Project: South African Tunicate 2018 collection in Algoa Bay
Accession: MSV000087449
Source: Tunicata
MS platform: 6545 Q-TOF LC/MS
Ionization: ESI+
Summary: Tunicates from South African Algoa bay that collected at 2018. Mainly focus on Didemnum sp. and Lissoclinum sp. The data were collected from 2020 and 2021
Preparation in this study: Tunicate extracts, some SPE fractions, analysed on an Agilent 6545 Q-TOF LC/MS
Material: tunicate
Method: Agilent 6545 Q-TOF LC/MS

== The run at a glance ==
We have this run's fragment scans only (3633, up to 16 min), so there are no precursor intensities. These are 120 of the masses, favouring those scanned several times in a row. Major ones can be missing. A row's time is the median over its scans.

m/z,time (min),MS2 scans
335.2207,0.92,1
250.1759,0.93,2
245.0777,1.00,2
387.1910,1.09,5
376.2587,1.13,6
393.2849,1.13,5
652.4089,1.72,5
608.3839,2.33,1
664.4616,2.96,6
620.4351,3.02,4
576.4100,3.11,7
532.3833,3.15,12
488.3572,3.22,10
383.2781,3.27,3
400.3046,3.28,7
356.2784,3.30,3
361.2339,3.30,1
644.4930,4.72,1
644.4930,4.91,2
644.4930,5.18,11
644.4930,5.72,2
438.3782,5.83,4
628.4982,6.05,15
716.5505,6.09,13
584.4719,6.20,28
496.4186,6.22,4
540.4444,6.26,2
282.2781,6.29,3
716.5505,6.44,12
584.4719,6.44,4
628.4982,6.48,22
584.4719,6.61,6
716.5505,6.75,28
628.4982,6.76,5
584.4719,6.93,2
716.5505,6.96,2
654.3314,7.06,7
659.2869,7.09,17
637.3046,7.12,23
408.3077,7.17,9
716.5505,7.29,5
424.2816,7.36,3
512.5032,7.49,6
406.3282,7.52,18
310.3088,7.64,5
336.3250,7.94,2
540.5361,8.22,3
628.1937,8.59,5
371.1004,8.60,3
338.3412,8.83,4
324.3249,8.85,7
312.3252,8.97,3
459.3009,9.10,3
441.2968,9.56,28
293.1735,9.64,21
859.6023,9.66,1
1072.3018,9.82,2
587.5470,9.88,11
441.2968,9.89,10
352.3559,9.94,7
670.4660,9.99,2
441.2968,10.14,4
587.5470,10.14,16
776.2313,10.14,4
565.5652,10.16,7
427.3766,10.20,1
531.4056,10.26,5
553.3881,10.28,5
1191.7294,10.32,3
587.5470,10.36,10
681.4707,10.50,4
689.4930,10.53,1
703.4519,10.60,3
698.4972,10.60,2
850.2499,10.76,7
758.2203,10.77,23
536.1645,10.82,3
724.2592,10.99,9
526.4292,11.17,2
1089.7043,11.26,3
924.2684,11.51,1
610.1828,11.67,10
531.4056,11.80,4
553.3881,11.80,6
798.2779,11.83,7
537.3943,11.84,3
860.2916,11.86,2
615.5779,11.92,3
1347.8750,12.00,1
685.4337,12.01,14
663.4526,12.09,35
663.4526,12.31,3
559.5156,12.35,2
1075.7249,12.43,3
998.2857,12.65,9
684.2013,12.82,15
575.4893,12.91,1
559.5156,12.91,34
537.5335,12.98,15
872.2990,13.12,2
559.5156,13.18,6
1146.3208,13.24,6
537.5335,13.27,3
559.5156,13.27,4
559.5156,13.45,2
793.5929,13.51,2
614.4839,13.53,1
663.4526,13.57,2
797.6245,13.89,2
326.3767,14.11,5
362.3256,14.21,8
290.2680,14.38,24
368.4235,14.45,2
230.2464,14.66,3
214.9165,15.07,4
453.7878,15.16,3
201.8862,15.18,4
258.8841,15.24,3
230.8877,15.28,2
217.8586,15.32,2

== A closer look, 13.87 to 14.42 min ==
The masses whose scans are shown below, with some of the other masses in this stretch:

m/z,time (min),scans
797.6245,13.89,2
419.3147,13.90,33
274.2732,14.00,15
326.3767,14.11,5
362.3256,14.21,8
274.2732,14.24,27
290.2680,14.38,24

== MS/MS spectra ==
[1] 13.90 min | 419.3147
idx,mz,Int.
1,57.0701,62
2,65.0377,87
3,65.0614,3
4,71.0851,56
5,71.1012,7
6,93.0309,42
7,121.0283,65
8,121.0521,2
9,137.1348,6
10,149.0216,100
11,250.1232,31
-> Diisononyl phthalate, C26H42O4, [M+H]+, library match (level 2). SMILES CC(C)CCCCCCOC(=O)c1ccccc1C(=O)OCCCCCCC(C)C Isomers are not excluded. (Benzenoids > Benzene and substituted derivatives).
Peak formulas, by exact mass:
  57.0701: C4H9+
  65.0377: C5H5+
  71.0851: C5H11+
  121.0283: C7H5O2+

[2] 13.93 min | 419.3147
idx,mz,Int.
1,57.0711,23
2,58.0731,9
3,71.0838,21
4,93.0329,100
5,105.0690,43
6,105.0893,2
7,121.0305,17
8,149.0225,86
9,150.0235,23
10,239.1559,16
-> Ion C26H43O4+, likely [M+H]+ of C26H42O4; structure open. Estimated probability 0.95. Class: Benzene and substituted derivatives.
Candidates for C26H42O4 [M+H]+, with the chance of each:
  Diisononyl phthalate, CC(C)CCCCCCOC(=O)c1ccccc1C(=O)OCCCCCCC(C)C (23%)
  CC(C)CCCCCCCCOC(=O)c1ccccc1C(=O)OCCCCC(C)C (4%)
  Dinonyl phthalate, CCCCCCCCCOC(=O)c1ccccc1C(=O)OCCCCCCCCC (3%)
  Octyl decyl phthalate, CCCCCCCCCCOC(=O)c1ccccc1C(=O)OCCCCCCCC (3%)
  none of these (67%)
Peak formulas, by exact mass:
  93.0329: C6H5O+
  105.0690: C8H9+
  149.0225: C8H5O3+

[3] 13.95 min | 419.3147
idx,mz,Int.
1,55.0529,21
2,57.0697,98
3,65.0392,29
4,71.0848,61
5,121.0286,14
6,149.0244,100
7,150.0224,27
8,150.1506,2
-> Diisononyl phthalate, C26H42O4, [M+H]+, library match (level 2). SMILES CC(C)CCCCCCOC(=O)c1ccccc1C(=O)OCCCCCCC(C)C No standard was run, so an isomer is possible. Class: Benzene and substituted derivatives.
Peak formulas, by exact mass:
  57.0697: C4H9+
  65.0392: C5H5+
  71.0848: C5H11+
  121.0286: C7H5O2+

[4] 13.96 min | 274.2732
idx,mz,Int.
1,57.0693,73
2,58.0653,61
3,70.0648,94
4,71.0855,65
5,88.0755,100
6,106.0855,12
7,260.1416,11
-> Ion formula C16H36NO2+; adduct and structure open. Estimated probability 0.99.
Candidates, with the chance of each:
  Lauryldiethanolamine, CCCCCCCCCCCCN(CCO)CCO as [M+H]+ (16%)
  2-[2-ethyldecyl(2-hydroxyethyl)amino]ethanol, CCCCCCCCC(CC)CN(CCO)CCO as [M+H]+ (5%)
  Palmitic acid, CCCCCCCCCCCCCCCC(=O)O as [M+NH4]+ (4%)
  none of these (75%)
Peak formulas, by exact mass:
  57.0693: C4H9+
  58.0653: C3H8N+
  70.0648: C4H8N+
  71.0855: C5H11+
  88.0755: C4H10NO+
  106.0855: C4H12NO2+

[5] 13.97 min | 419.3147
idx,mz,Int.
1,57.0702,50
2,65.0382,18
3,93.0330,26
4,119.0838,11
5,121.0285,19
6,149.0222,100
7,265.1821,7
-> [M+H]+ of Diisononyl phthalate (C26H42O4); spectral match. CC(C)CCCCCCOC(=O)c1ccccc1C(=O)OCCCCCCC(C)C No standard was run, so an isomer is possible. Compound class: Benzenoids > Benzene and substituted derivatives.
Peak formulas, by exact mass:
  57.0702: C4H9+
  65.0382: C5H5+
  93.0330: C6H5O+
  121.0285: C7H5O2+

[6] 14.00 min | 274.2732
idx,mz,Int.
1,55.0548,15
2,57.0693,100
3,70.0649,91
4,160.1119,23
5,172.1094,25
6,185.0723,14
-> Ion formula C16H36NO2+; adduct and structure open. Estimated probability 0.99.
Candidates, with the chance of each:
  Lauryldiethanolamine, CCCCCCCCCCCCN(CCO)CCO as [M+H]+ (16%)
  2-[2-ethyldecyl(2-hydroxyethyl)amino]ethanol, CCCCCCCCC(CC)CN(CCO)CCO as [M+H]+ (5%)
  Palmitic acid, CCCCCCCCCCCCCCCC(=O)O as [M+NH4]+ (4%)
  none of these (75%)
Peak formulas, by exact mass:
  55.0548: C4H7+
  57.0693: C4H9+
  70.0649: C4H8N+

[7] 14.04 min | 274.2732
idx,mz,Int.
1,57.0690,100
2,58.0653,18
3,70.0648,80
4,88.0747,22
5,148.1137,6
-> Ion formula C16H36NO2+; adduct and structure open. Estimated probability 0.98.
Peak formulas, by exact mass:
  57.0690: C4H9+

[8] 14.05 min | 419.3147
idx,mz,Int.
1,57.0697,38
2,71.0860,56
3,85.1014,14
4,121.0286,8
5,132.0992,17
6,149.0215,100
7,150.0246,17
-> C26H42O4, seen as [M+H]+. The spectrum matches Diisononyl phthalate, CC(C)CCCCCCOC(=O)c1ccccc1C(=O)OCCCCCCC(C)C (MSI level 2). Ambiguous: Maxacalcitol (C=C1C(=CC=C2CCCC3(C)C2CCC3C(C)OCCC(C)(C)O)CC(O)CC1O) fits too. Compound class: Benzenoids / Benzene and substituted derivatives.
Peak formulas, by exact mass:
  57.0697: C4H9+
  71.0860: C5H11+
  85.1014: C6H13+
  121.0286: C7H5O2+

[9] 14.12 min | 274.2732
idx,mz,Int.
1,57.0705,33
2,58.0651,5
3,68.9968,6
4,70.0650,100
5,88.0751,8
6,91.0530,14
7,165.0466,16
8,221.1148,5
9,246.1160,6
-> Ion formula C16H36NO2+; adduct and structure open. Estimated probability 0.99.
Peak formulas, by exact mass:
  57.0705: C4H9+

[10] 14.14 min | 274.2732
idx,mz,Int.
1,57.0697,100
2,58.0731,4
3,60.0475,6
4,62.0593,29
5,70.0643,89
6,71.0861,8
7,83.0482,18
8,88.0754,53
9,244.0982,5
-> Ion formula C16H36NO2+; adduct and structure open. Estimated probability 0.99.
Peak formulas, by exact mass:
  57.0697: C4H9+
  71.0861: C5H11+
  83.0482: C5H7O+

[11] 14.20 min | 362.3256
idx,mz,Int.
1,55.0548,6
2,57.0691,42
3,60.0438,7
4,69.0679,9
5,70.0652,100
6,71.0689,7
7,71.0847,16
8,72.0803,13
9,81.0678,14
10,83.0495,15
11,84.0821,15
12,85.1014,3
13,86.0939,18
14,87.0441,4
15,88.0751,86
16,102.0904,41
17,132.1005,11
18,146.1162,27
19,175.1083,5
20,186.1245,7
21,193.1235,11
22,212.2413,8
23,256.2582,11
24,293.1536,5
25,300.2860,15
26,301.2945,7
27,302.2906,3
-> Ion formula C20H44NO4+; adduct and structure open. Estimated probability 1.00.
Candidates, with the chance of each:
  CCCCCCCCCCCCN(CCOCCO)CCOCCO as [M+H]+ (22%)
  CCCCCCCCCCCC[N+](CCO)(CCO)CCOCCO as [M]+ (in silico) (7%)
  none of these (71%)
Peak formulas, by exact mass:
  55.0548: C4H7+
  57.0691: C4H9+
  60.0438: C2H6NO+
  70.0652: C4H8N+
  71.0847: C5H11+
  72.0803: C4H10N+
  83.0495: C5H7O+
  87.0441: C4H7O2+
  88.0751: C4H10NO+
  102.0904: C5H12NO+

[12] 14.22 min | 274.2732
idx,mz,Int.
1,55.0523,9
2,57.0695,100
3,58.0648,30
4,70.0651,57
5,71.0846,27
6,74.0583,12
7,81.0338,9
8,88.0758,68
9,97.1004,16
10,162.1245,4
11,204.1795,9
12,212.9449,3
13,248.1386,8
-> Ion formula C16H36NO2+; adduct and structure open. Estimated probability 0.99.
Candidates, with the chance of each:
  Lauryldiethanolamine, CCCCCCCCCCCCN(CCO)CCO as [M+H]+ (16%)
  2-[2-ethyldecyl(2-hydroxyethyl)amino]ethanol, CCCCCCCCC(CC)CN(CCO)CCO as [M+H]+ (5%)
  Palmitic acid, CCCCCCCCCCCCCCCC(=O)O as [M+NH4]+ (4%)
  none of these (75%)
Peak formulas, by exact mass:
  57.0695: C4H9+
  58.0648: C3H8N+
  70.0651: C4H8N+
  71.0846: C5H11+
  88.0758: C4H10NO+
  97.1004: C7H13+

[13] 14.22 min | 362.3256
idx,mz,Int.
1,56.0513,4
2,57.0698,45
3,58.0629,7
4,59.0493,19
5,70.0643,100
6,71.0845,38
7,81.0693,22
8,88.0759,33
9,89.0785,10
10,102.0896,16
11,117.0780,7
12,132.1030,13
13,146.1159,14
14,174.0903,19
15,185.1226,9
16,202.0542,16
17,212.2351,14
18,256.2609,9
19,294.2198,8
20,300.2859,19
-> Ion formula C20H44NO4+; adduct and structure open. Estimated probability 0.91.
Peak formulas, by exact mass:
  57.0698: C4H9+
  59.0493: C3H7O+
  70.0643: C4H8N+
  71.0845: C5H11+
  81.0693: C6H9+
  88.0759: C4H10NO+

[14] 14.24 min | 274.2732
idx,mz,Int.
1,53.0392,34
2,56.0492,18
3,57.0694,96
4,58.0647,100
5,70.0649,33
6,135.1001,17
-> Ion formula C16H36NO2+; adduct and structure open. Estimated probability 1.00.
Peak formulas, by exact mass:
  53.0392: C4H5+
  56.0492: C3H6N+
  57.0694: C4H9+
  58.0647: C3H8N+
  70.0649: C4H8N+

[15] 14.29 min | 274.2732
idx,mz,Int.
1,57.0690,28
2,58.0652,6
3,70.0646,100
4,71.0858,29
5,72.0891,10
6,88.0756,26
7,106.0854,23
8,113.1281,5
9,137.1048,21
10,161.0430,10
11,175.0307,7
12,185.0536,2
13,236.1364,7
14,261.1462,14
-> Ion formula C16H36NO2+; adduct and structure open. Estimated probability 0.99.
Peak formulas, by exact mass:
  57.0690: C4H9+
  71.0858: C5H11+

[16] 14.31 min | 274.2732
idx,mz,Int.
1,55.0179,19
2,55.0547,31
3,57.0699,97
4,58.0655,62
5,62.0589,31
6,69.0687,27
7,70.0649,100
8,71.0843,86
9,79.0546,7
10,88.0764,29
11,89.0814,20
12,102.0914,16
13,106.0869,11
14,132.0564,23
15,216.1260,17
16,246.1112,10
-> Ion formula C16H36NO2+; adduct and structure open. Estimated probability 0.99.
Peak formulas, by exact mass:
  55.0179: C3H3O+
  55.0547: C4H7+
  57.0699: C4H9+
  79.0546: C6H7+

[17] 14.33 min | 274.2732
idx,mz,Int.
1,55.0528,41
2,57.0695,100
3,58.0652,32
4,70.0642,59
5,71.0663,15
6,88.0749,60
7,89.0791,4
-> Ion formula C16H36NO2+; adduct and structure open. Estimated probability 0.99.
Candidates, with the chance of each:
  Lauryldiethanolamine, CCCCCCCCCCCCN(CCO)CCO as [M+H]+ (16%)
  2-[2-ethyldecyl(2-hydroxyethyl)amino]ethanol, CCCCCCCCC(CC)CN(CCO)CCO as [M+H]+ (5%)
  Palmitic acid, CCCCCCCCCCCCCCCC(=O)O as [M+NH4]+ (4%)
  none of these (75%)
Peak formulas, by exact mass:
  57.0695: C4H9+
  58.0652: C3H8N+
  70.0642: C4H8N+
  88.0749: C4H10NO+

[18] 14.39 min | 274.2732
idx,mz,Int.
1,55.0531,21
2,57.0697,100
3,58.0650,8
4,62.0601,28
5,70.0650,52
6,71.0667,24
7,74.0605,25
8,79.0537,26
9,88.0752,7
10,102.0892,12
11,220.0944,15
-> Ion formula C16H36NO2+; adduct and structure open. Estimated probability 0.98.
Peak formulas, by exact mass:
  57.0697: C4H9+
  79.0537: C6H7+

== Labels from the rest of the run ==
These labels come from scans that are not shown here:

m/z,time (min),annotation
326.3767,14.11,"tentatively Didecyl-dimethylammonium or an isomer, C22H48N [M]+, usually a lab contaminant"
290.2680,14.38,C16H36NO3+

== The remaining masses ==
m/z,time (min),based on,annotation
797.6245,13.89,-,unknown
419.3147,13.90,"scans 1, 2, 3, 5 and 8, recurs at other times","putatively Diisononyl phthalate or an isomer, C26H42O4 [M+H]+, usually a lab contaminant (perhaps background, or a peak's tail)"
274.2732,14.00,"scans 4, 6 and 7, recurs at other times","C16H36NO2+ (perhaps background, or a peak's tail)"
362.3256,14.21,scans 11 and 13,C20H44NO4+
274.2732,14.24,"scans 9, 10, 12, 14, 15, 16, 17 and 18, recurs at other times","C16H36NO2+ (perhaps background, or a peak's tail)"